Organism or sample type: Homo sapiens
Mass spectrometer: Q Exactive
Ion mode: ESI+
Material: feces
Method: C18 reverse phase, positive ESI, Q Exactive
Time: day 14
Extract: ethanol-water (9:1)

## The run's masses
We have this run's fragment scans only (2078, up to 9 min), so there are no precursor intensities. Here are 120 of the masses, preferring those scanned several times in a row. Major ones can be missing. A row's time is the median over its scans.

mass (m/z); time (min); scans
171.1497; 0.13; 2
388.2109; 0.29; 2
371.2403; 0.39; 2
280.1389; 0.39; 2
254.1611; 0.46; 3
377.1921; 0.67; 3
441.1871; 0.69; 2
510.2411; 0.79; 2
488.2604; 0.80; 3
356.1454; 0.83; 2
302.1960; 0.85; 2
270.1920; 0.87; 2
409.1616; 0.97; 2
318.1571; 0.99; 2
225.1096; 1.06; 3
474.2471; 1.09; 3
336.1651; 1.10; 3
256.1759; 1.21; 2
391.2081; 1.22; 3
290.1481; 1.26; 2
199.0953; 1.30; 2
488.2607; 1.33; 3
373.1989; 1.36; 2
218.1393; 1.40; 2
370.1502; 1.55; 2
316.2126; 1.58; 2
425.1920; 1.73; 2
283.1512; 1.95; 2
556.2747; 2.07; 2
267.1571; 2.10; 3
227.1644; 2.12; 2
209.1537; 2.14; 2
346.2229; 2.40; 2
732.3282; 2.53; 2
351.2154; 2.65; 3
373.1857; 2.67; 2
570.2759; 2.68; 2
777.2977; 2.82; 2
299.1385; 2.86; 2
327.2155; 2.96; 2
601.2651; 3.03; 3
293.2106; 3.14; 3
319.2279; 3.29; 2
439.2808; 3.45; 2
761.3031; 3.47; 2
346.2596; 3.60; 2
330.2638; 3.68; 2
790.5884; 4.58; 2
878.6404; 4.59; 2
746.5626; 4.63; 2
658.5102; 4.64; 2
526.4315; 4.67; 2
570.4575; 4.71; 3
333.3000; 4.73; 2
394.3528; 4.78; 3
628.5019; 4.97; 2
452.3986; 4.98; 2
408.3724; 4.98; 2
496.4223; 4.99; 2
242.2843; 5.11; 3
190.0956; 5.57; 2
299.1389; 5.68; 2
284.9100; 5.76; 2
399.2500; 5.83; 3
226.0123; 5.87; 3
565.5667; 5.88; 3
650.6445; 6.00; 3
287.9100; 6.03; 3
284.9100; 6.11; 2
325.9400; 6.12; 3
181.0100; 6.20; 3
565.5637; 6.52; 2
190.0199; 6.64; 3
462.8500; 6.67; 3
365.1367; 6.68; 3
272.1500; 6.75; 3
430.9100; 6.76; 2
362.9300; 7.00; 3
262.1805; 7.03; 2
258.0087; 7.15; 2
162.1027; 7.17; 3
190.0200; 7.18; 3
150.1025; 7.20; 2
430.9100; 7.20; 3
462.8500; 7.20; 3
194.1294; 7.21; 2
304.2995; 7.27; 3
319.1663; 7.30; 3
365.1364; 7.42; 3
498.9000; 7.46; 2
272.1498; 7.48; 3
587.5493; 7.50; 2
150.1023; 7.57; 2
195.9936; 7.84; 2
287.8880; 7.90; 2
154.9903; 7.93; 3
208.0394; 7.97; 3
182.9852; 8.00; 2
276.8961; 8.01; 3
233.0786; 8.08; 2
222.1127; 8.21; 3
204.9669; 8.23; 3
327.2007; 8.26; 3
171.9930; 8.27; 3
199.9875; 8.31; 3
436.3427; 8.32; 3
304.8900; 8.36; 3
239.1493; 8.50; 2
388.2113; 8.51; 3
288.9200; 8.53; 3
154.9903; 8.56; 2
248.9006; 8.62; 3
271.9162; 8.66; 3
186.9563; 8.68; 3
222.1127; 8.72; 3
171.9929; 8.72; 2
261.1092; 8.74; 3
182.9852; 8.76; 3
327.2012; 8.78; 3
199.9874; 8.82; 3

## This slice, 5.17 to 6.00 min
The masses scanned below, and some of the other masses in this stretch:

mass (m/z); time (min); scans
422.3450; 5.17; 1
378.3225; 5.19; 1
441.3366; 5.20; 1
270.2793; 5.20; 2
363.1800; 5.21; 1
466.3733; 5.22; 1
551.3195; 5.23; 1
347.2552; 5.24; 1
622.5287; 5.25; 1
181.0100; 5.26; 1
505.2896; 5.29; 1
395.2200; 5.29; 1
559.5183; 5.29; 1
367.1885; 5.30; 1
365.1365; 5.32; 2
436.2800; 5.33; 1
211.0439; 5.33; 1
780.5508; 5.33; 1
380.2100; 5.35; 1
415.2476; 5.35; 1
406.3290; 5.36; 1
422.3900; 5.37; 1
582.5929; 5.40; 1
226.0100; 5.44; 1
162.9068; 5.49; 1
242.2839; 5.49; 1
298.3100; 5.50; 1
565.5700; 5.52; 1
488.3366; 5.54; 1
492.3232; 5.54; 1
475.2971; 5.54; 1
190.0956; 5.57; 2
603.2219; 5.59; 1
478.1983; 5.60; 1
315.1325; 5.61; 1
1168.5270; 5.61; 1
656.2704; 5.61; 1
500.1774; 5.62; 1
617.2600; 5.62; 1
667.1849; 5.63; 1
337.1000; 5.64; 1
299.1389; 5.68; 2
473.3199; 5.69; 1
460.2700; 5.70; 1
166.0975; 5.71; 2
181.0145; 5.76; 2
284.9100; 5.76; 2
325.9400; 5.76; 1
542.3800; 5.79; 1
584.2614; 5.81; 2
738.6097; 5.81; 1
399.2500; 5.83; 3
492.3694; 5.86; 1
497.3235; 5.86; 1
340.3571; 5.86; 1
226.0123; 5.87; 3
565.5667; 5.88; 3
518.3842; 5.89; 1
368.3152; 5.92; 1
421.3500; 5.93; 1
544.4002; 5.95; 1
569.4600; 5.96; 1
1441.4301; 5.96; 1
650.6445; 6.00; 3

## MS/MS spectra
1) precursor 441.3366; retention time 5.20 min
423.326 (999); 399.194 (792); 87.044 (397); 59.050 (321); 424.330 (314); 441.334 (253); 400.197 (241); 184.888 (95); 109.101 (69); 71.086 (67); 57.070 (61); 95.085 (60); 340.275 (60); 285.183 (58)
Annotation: Ion formula C29H45O3+; adduct and structure open. Confidence 0.93.
Peak formulas, by exact mass:
- 441.334 C29H45O3+ precursor
- 423.326 C29H43O2+ (loss of H2O)
- 109.101 C8H13+
- 95.085 C7H11+
- 87.044 C4H7O2+
- 71.086 C5H11+
- 59.050 C3H7O+
- 57.070 C4H9+

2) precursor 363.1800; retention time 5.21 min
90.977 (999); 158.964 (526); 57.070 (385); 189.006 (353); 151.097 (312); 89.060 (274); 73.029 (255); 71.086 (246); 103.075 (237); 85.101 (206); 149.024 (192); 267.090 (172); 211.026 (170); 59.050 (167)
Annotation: Best ion formula, uncertain: C18H28NaO6+. This spectrum alone may not be enough to confirm it. Much of the strong signal is not assigned to this ion.

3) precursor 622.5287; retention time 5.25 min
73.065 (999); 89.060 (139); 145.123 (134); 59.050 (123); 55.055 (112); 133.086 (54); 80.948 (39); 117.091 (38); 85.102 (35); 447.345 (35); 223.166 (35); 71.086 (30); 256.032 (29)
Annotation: Low-mass fragments fit 145.123 C8H17O2+, 89.060 C4H9O2+, 73.065 C4H9O+, 59.050 C3H7O+, 55.055 C4H7+. Ranked ion formulas (unconfirmed): C34H72NO8+ 0.18. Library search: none.

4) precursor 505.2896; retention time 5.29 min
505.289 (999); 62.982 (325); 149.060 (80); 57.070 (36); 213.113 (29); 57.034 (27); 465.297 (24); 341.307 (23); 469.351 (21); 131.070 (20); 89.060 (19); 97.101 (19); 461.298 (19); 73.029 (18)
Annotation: Low-mass fragments fit 97.101 C7H13+, 89.060 C4H9O2+, 73.029 C3H5O2+, 57.070 C4H9+, 57.034 C3H5O+. No formula scored well. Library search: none.

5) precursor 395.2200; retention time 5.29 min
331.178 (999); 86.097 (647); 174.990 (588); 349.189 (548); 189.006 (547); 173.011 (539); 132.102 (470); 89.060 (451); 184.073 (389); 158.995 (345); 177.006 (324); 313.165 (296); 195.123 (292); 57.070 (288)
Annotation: Low-mass fragments fit 89.060 C4H9O2+, 86.097 C5H12N+, 57.070 C4H9+. No formula scored well. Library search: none.

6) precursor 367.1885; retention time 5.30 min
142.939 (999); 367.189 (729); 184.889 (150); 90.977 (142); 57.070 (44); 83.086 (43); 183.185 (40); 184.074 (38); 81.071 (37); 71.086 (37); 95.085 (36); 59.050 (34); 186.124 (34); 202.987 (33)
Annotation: Best ion formula, uncertain: C16H32O7P+. This spectrum alone may not be enough to confirm it. Much of the strong signal is not assigned to this ion.

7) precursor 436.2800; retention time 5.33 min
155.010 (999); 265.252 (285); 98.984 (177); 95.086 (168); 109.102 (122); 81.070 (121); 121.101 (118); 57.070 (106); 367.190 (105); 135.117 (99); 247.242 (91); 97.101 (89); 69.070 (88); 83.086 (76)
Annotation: Best ion formula, uncertain: C21H43NO6P+. Confidence 0.89.
Peak formulas, by exact mass:
- 265.252 C18H33O+
- 247.242 C18H31+
- 155.010 C3H8O5P+
- 135.117 C10H15+
- 121.101 C9H13+
- 109.102 C8H13+
- 98.984 H4O4P+
- 97.101 C7H13+
- 95.086 C7H11+
- 83.086 C6H11+
- 81.070 C6H9+
- 69.070 C5H9+
- 57.070 C4H9+

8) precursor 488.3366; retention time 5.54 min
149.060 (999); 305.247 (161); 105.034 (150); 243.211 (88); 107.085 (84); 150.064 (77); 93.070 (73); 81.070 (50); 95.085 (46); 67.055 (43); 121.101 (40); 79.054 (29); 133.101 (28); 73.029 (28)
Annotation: Ion C29H46NO5+, likely [M+NH4]+ of C29H42O5; structure open. Confidence 0.92.
Peak formulas, by exact mass:
- 305.247 C20H33O2+
- 243.211 C18H27+
- 149.060 C9H9O2+
- 121.101 C9H13+
- 107.085 C8H11+
- 105.034 C7H5O+
- 95.085 C7H11+
- 93.070 C7H9+
- 81.070 C6H9+
- 67.055 C5H7+
Structure candidates for C29H42O5 [M+NH4]+, most likely first:
- 0.12 CCC=CCC=CCC=CCCCCCCCC(=O)OCCOCCOC(=O)c1ccccc1 (in silico)
- 0.88 something else

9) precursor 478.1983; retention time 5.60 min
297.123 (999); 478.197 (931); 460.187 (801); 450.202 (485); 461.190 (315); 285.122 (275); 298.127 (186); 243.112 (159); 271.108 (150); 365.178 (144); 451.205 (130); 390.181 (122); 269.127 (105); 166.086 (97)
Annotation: Ion formula C26H28N3O6+; adduct and structure open. Confidence 1.00.
Peak formulas, by exact mass:
- 478.197 C26H28N3O6+ precursor
- 460.187 C26H26N3O5+ (loss of H2O)
- 450.202 C25H28N3O5+ (loss of CO)
- 390.181 C23H24N3O3+ (loss of C3H4O3)
- 297.123 C17H17N2O3+
- 285.122 C16H17N2O3+
- 271.108 C15H15N2O3+
- 269.127 C16H17N2O2+
- 243.112 C14H15N2O2+
- 166.086 C9H12NO2+
Structure candidates for C26H27N3O6 [M+H]+, most likely first:
- 0.06 C=CC1=C(C)C(=O)N=C1C=c1[nH]c(=Cc2[nH]c(C=O)c(C)c2CCC(=O)O)c(CCC(=O)O)c1C (in silico)
- 0.06 C=CC1=C(C)C(C=c2[nH]c(=Cc3[nH]c(C=O)c(C)c3CCC(=O)O)c(CCC(=O)O)c2C)=NC1=O (in silico)
- 0.88 something else

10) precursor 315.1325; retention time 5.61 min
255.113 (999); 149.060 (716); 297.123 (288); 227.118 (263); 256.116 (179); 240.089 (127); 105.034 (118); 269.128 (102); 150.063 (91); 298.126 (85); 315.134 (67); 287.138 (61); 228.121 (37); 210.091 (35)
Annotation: Ion C17H19N2O4+, likely [M+H]+ of C17H18N2O4; structure open. Confidence 0.93.
Peak formulas, by exact mass:
- 315.134 C17H19N2O4+ precursor
- 297.123 C17H17N2O3+ (loss of H2O)
- 287.138 C16H19N2O3+ (loss of CO)
- 269.128 C16H17N2O2+ (loss of CH2O2)
- 255.113 C15H15N2O2+ (loss of C2H4O2)
- 240.089 C14H12N2O2+•
- 227.118 C14H15N2O+ (loss of C3H4O3)
- 149.060 C9H9O2+
- 105.034 C7H5O+

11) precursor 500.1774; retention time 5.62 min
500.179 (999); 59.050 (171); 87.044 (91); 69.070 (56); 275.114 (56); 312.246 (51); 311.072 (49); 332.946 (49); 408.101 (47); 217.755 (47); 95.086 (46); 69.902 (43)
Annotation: Best ion formula, uncertain: C26H27N3NaO6+. Another ion of the same compound would help confirm this. Confidence 0.52.
Peak formulas, by exact mass:
- 500.179 C26H27N3NaO6+ precursor
- 311.072 C21H11O3+
- 275.114 C13H18NNaO4+•
- 95.086 C7H11+
- 87.044 C4H7O2+
- 69.070 C5H9+
- 59.050 C3H7O+

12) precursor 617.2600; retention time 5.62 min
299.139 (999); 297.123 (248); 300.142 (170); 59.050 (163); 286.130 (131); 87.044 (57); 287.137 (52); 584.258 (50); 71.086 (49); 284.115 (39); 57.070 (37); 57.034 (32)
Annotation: Best ion formula, uncertain: C33H37N4O8+. Confidence 0.70.
Peak formulas, by exact mass:
- 299.139 C17H19N2O3+
- 297.123 C17H17N2O3+
- 286.130 C13H20NO6+
- 87.044 C4H7O2+
- 71.086 C5H11+
- 59.050 C3H7O+

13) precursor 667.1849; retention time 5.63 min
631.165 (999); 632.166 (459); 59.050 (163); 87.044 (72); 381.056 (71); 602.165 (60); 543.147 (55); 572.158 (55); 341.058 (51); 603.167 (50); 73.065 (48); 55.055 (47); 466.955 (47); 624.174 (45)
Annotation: Losses from the precursor: 2 H2O to 631.165. Low-mass fragments fit 87.044 C4H7O2+, 59.050 C3H7O+. No formula scored well. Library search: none.

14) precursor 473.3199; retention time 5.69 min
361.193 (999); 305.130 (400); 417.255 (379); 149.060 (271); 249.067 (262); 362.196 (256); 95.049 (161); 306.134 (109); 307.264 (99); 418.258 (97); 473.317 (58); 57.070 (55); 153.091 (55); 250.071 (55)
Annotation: Ion C29H46O3P+, likely [M+H]+ of C29H45O3P; structure open. Confidence 0.92.
Peak formulas, by exact mass:
- 473.317 C29H46O3P+ precursor
- 417.255 C25H38O3P+ (loss of C4H8)
- 361.193 C21H30O3P+
- 305.130 C17H22O3P+
- 249.067 C13H14O3P+
- 57.070 C4H9+
Structure candidates for C29H45O3P [M+H]+, most likely first:
- 0.25 CC(C)(C)c1ccc(OP(C)(=O)Oc2ccc(C(C)(C)C)cc2C(C)(C)C)c(C(C)(C)C)c1
- 0.14 bis(2,4-ditert-butylphenyl) methyl phosphite, COP(Oc1ccc(C(C)(C)C)cc1C(C)(C)C)Oc1ccc(C(C)(C)C)cc1C(C)(C)C
- 0.11 Cc1cc(C(C)(C)C)c(OP(O)Oc2ccc(C(C)(C)C)cc2C(C)(C)C)c(C(C)(C)C)c1
- 0.50 something else

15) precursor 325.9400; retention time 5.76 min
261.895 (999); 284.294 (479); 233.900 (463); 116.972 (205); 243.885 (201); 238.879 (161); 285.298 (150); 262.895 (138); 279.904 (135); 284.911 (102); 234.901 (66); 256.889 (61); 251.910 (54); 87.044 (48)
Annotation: Likely inorganic or metal-containing ion. Confidence 0.80.

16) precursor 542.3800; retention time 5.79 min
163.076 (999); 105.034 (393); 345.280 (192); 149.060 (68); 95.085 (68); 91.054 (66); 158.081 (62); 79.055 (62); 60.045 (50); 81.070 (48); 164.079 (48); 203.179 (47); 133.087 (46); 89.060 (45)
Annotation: Low-mass fragments fit 95.085 C7H11+, 91.054 C7H7+, 79.055 C6H7+, 60.045 C2H6NO+. Ranked ion formulas (unconfirmed): C28H52N3O7+ 0.10. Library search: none.

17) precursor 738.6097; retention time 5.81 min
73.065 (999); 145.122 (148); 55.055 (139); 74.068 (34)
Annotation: Best ion formula, uncertain: C40H84NO10+. Another ion of the same compound would help confirm this. Confidence 0.74.
Peak formulas, by exact mass:
- 145.122 C8H17O2+
- 73.065 C4H9O+
- 55.055 C4H7+

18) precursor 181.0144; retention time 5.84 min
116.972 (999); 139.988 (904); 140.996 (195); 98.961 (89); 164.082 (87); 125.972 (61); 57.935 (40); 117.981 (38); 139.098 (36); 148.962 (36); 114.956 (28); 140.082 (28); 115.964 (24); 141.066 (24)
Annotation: Likely inorganic or metal-containing ion. Confidence 0.80.

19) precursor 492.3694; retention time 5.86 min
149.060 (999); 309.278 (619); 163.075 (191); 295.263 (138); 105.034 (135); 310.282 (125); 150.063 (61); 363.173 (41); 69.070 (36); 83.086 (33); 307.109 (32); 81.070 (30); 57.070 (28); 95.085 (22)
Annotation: [M+NH4]+ of C29H46O5; probably 2-[2-[(Z)-octadec-9-enoyl]oxyethoxy]ethyl benzoate, CCCCCCCCC=CCCCCCCCC(=O)OCCOCCOC(=O)c1ccccc1 or a near isomer. Confidence 0.72.
Peak formulas, by exact mass:
- 309.278 C20H37O2+
- 295.263 C19H35O2+
- 163.075 C10H11O2+
- 149.060 C9H9O2+
- 105.034 C7H5O+

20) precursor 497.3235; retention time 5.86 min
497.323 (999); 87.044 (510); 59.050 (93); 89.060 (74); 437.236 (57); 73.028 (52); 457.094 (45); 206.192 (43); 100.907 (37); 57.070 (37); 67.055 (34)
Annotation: Appears at about the same time as scan 19, and together they fit one molecule, C29H46O5, as [M+NH4]+ there and [M+Na]+ here. [M+Na]+ of C29H46O5; a weak lead is 2-[2-[(Z)-octadec-9-enoyl]oxyethoxy]ethyl benzoate, CCCCCCCCC=CCCCCCCCC(=O)OCCOCCOC(=O)c1ccccc1 or something close to it. Another ion of the same compound would help confirm this. Confidence 0.70.
Peak formulas, by exact mass:
- 497.323 C29H46NaO5+ precursor
- 87.044 C4H7O2+
- 73.028 C3H5O2+
- 59.050 C3H7O+
- 57.070 C4H9+

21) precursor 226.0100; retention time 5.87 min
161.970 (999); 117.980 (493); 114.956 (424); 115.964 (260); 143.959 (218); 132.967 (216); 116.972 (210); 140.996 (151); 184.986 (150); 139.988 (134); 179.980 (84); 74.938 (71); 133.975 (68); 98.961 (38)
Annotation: Likely inorganic or metal-containing ion. Confidence 0.80.

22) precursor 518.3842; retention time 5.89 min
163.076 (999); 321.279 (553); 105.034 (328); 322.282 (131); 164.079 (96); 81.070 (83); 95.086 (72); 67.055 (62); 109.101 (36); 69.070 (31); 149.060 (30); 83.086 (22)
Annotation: Best ion formula, uncertain: C31H52NO5+. Confidence 0.68.
Peak formulas, by exact mass:
- 321.279 C21H37O2+
- 163.076 C10H11O2+
- 105.034 C7H5O+
- 95.086 C7H11+
- 81.070 C6H9+
- 67.055 C5H7+

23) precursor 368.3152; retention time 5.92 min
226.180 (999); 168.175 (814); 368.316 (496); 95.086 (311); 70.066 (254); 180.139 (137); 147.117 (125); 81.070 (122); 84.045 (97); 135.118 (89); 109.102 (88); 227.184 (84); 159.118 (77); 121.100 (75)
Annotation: Ion formula C22H42NO3+; adduct and structure open. Confidence 0.92.
Peak formulas, by exact mass:
- 368.316 C22H42NO3+ precursor
- 226.180 C13H24NO2+
- 180.139 C11H18NO+
- 168.175 C11H22N+
- 159.118 C12H15+
- 147.117 C11H15+
- 135.118 C10H15+
- 121.100 C9H13+
- 109.102 C8H13+
- 95.086 C7H11+
- 84.045 C4H6NO+
- 81.070 C6H9+
- 70.066 C4H8N+

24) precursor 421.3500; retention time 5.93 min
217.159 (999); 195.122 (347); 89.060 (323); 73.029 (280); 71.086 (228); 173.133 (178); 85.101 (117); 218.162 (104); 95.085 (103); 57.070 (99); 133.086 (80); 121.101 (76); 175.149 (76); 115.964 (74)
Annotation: Low-mass fragments fit 173.133 C13H17+, 121.101 C9H13+, 95.085 C7H11+, 89.060 C4H9O2+, 85.101 C6H13+, 73.029 C3H5O2+, 71.086 C5H11+, 57.070 C4H9+. Ranked ion formulas (unconfirmed): C23H49O6+ 0.16. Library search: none.

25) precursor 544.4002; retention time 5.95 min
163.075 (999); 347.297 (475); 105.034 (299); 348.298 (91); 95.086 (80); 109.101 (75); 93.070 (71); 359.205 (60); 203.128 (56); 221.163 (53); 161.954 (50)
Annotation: Ion C33H54NO5+, likely [M+NH4]+ of C33H50O5; structure open. Confidence 0.83.
Peak formulas, by exact mass:
- 347.297 C23H39O2+
- 203.128 C10H19O4+
- 163.075 C10H11O2+
- 109.101 C8H13+
- 105.034 C7H5O+
- 95.086 C7H11+
- 93.070 C7H9+

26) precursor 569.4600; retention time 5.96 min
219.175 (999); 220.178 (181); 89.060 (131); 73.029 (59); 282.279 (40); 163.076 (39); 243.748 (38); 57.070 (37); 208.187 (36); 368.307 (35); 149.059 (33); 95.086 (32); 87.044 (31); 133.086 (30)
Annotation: Low-mass fragments fit 89.060 C4H9O2+, 73.029 C3H5O2+. No formula scored well. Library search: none.

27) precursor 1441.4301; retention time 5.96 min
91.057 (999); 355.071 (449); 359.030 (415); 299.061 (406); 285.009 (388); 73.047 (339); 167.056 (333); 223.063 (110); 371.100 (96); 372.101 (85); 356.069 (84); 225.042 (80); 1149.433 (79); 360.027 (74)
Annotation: Likely siloxane background ion. Confidence 0.95.

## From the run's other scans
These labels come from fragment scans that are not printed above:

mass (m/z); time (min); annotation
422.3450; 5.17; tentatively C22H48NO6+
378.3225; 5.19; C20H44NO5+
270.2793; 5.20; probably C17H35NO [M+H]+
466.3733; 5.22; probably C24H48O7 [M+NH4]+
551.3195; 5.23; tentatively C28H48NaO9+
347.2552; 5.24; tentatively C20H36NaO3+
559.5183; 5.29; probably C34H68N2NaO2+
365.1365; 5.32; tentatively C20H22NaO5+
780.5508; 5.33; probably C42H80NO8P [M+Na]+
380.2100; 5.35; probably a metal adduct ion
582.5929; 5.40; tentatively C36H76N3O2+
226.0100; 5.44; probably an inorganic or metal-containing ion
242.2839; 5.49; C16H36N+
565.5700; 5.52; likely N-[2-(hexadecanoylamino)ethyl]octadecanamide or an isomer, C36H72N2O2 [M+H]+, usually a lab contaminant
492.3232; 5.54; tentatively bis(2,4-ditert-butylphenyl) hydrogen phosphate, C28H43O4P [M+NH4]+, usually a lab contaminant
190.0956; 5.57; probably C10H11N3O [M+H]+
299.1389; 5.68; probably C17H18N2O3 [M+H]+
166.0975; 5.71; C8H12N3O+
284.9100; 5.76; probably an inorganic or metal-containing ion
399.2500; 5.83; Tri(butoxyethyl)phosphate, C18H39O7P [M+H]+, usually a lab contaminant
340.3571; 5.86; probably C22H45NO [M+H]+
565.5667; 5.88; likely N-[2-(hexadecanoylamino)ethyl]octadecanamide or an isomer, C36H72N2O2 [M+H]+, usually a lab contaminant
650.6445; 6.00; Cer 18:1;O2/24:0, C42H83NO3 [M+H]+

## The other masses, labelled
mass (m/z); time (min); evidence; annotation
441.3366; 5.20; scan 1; C29H45O3+
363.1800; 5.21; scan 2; tentatively C18H28NaO6+ (the spectrum may be mixed)
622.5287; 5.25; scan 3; unknown
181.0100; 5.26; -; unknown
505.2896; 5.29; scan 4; unknown
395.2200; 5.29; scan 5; unknown
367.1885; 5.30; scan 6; tentatively C16H32O7P+ (the spectrum may be mixed)
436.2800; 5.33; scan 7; tentatively C21H43NO6P+
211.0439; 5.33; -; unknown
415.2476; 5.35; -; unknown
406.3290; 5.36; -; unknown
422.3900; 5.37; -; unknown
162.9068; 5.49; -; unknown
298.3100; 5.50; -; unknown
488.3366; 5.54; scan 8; probably C29H42O5 [M+NH4]+
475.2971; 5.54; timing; probably [M+H]+ of the molecule that gives 492.3232 (C28H43O4P), usually a lab contaminant
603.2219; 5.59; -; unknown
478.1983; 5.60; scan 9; C26H28N3O6+
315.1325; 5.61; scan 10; probably C17H18N2O4 [M+H]+
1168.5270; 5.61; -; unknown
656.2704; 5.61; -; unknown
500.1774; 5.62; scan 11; tentatively C26H27N3NaO6+
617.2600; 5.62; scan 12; tentatively C33H37N4O8+
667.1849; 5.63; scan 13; unknown
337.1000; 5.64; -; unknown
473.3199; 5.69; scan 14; probably C29H45O3P [M+H]+
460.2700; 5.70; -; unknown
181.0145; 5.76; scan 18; probably an inorganic or metal-containing ion
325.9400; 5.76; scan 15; probably an inorganic or metal-containing ion
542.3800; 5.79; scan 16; unknown
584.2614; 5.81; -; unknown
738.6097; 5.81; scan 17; tentatively C40H84NO10+
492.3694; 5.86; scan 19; likely 2-[2-[(Z)-octadec-9-enoyl]oxyethoxy]ethyl benzoate or an isomer, C29H46O5 [M+NH4]+, usually a lab contaminant
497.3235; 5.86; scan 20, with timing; probably [M+Na]+ of the molecule that gives 492.3694 (C29H46O5), usually a lab contaminant
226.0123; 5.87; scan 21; probably an inorganic or metal-containing ion
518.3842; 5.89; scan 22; tentatively C31H52NO5+
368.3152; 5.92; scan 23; C22H42NO3+
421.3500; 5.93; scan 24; unknown
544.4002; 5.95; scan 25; probably C33H50O5 [M+NH4]+
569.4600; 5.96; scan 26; unknown
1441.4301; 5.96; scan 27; probably a siloxane background ion

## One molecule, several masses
- At 5.54 min, 2 masses probably come from one molecule, tentatively bis(2,4-ditert-butylphenyl) hydrogen phosphate (C28H43O4P), usually a lab contaminant: 492.3232 [M+NH4]+ and 475.2971 [M+H]+.
- At 5.86 min, 2 masses probably come from one molecule, likely 2-[2-[(Z)-octadec-9-enoyl]oxyethoxy]ethyl benzoate or an isomer (C29H46O5), usually a lab contaminant: 492.3694 [M+NH4]+ and 497.3235 [M+Na]+.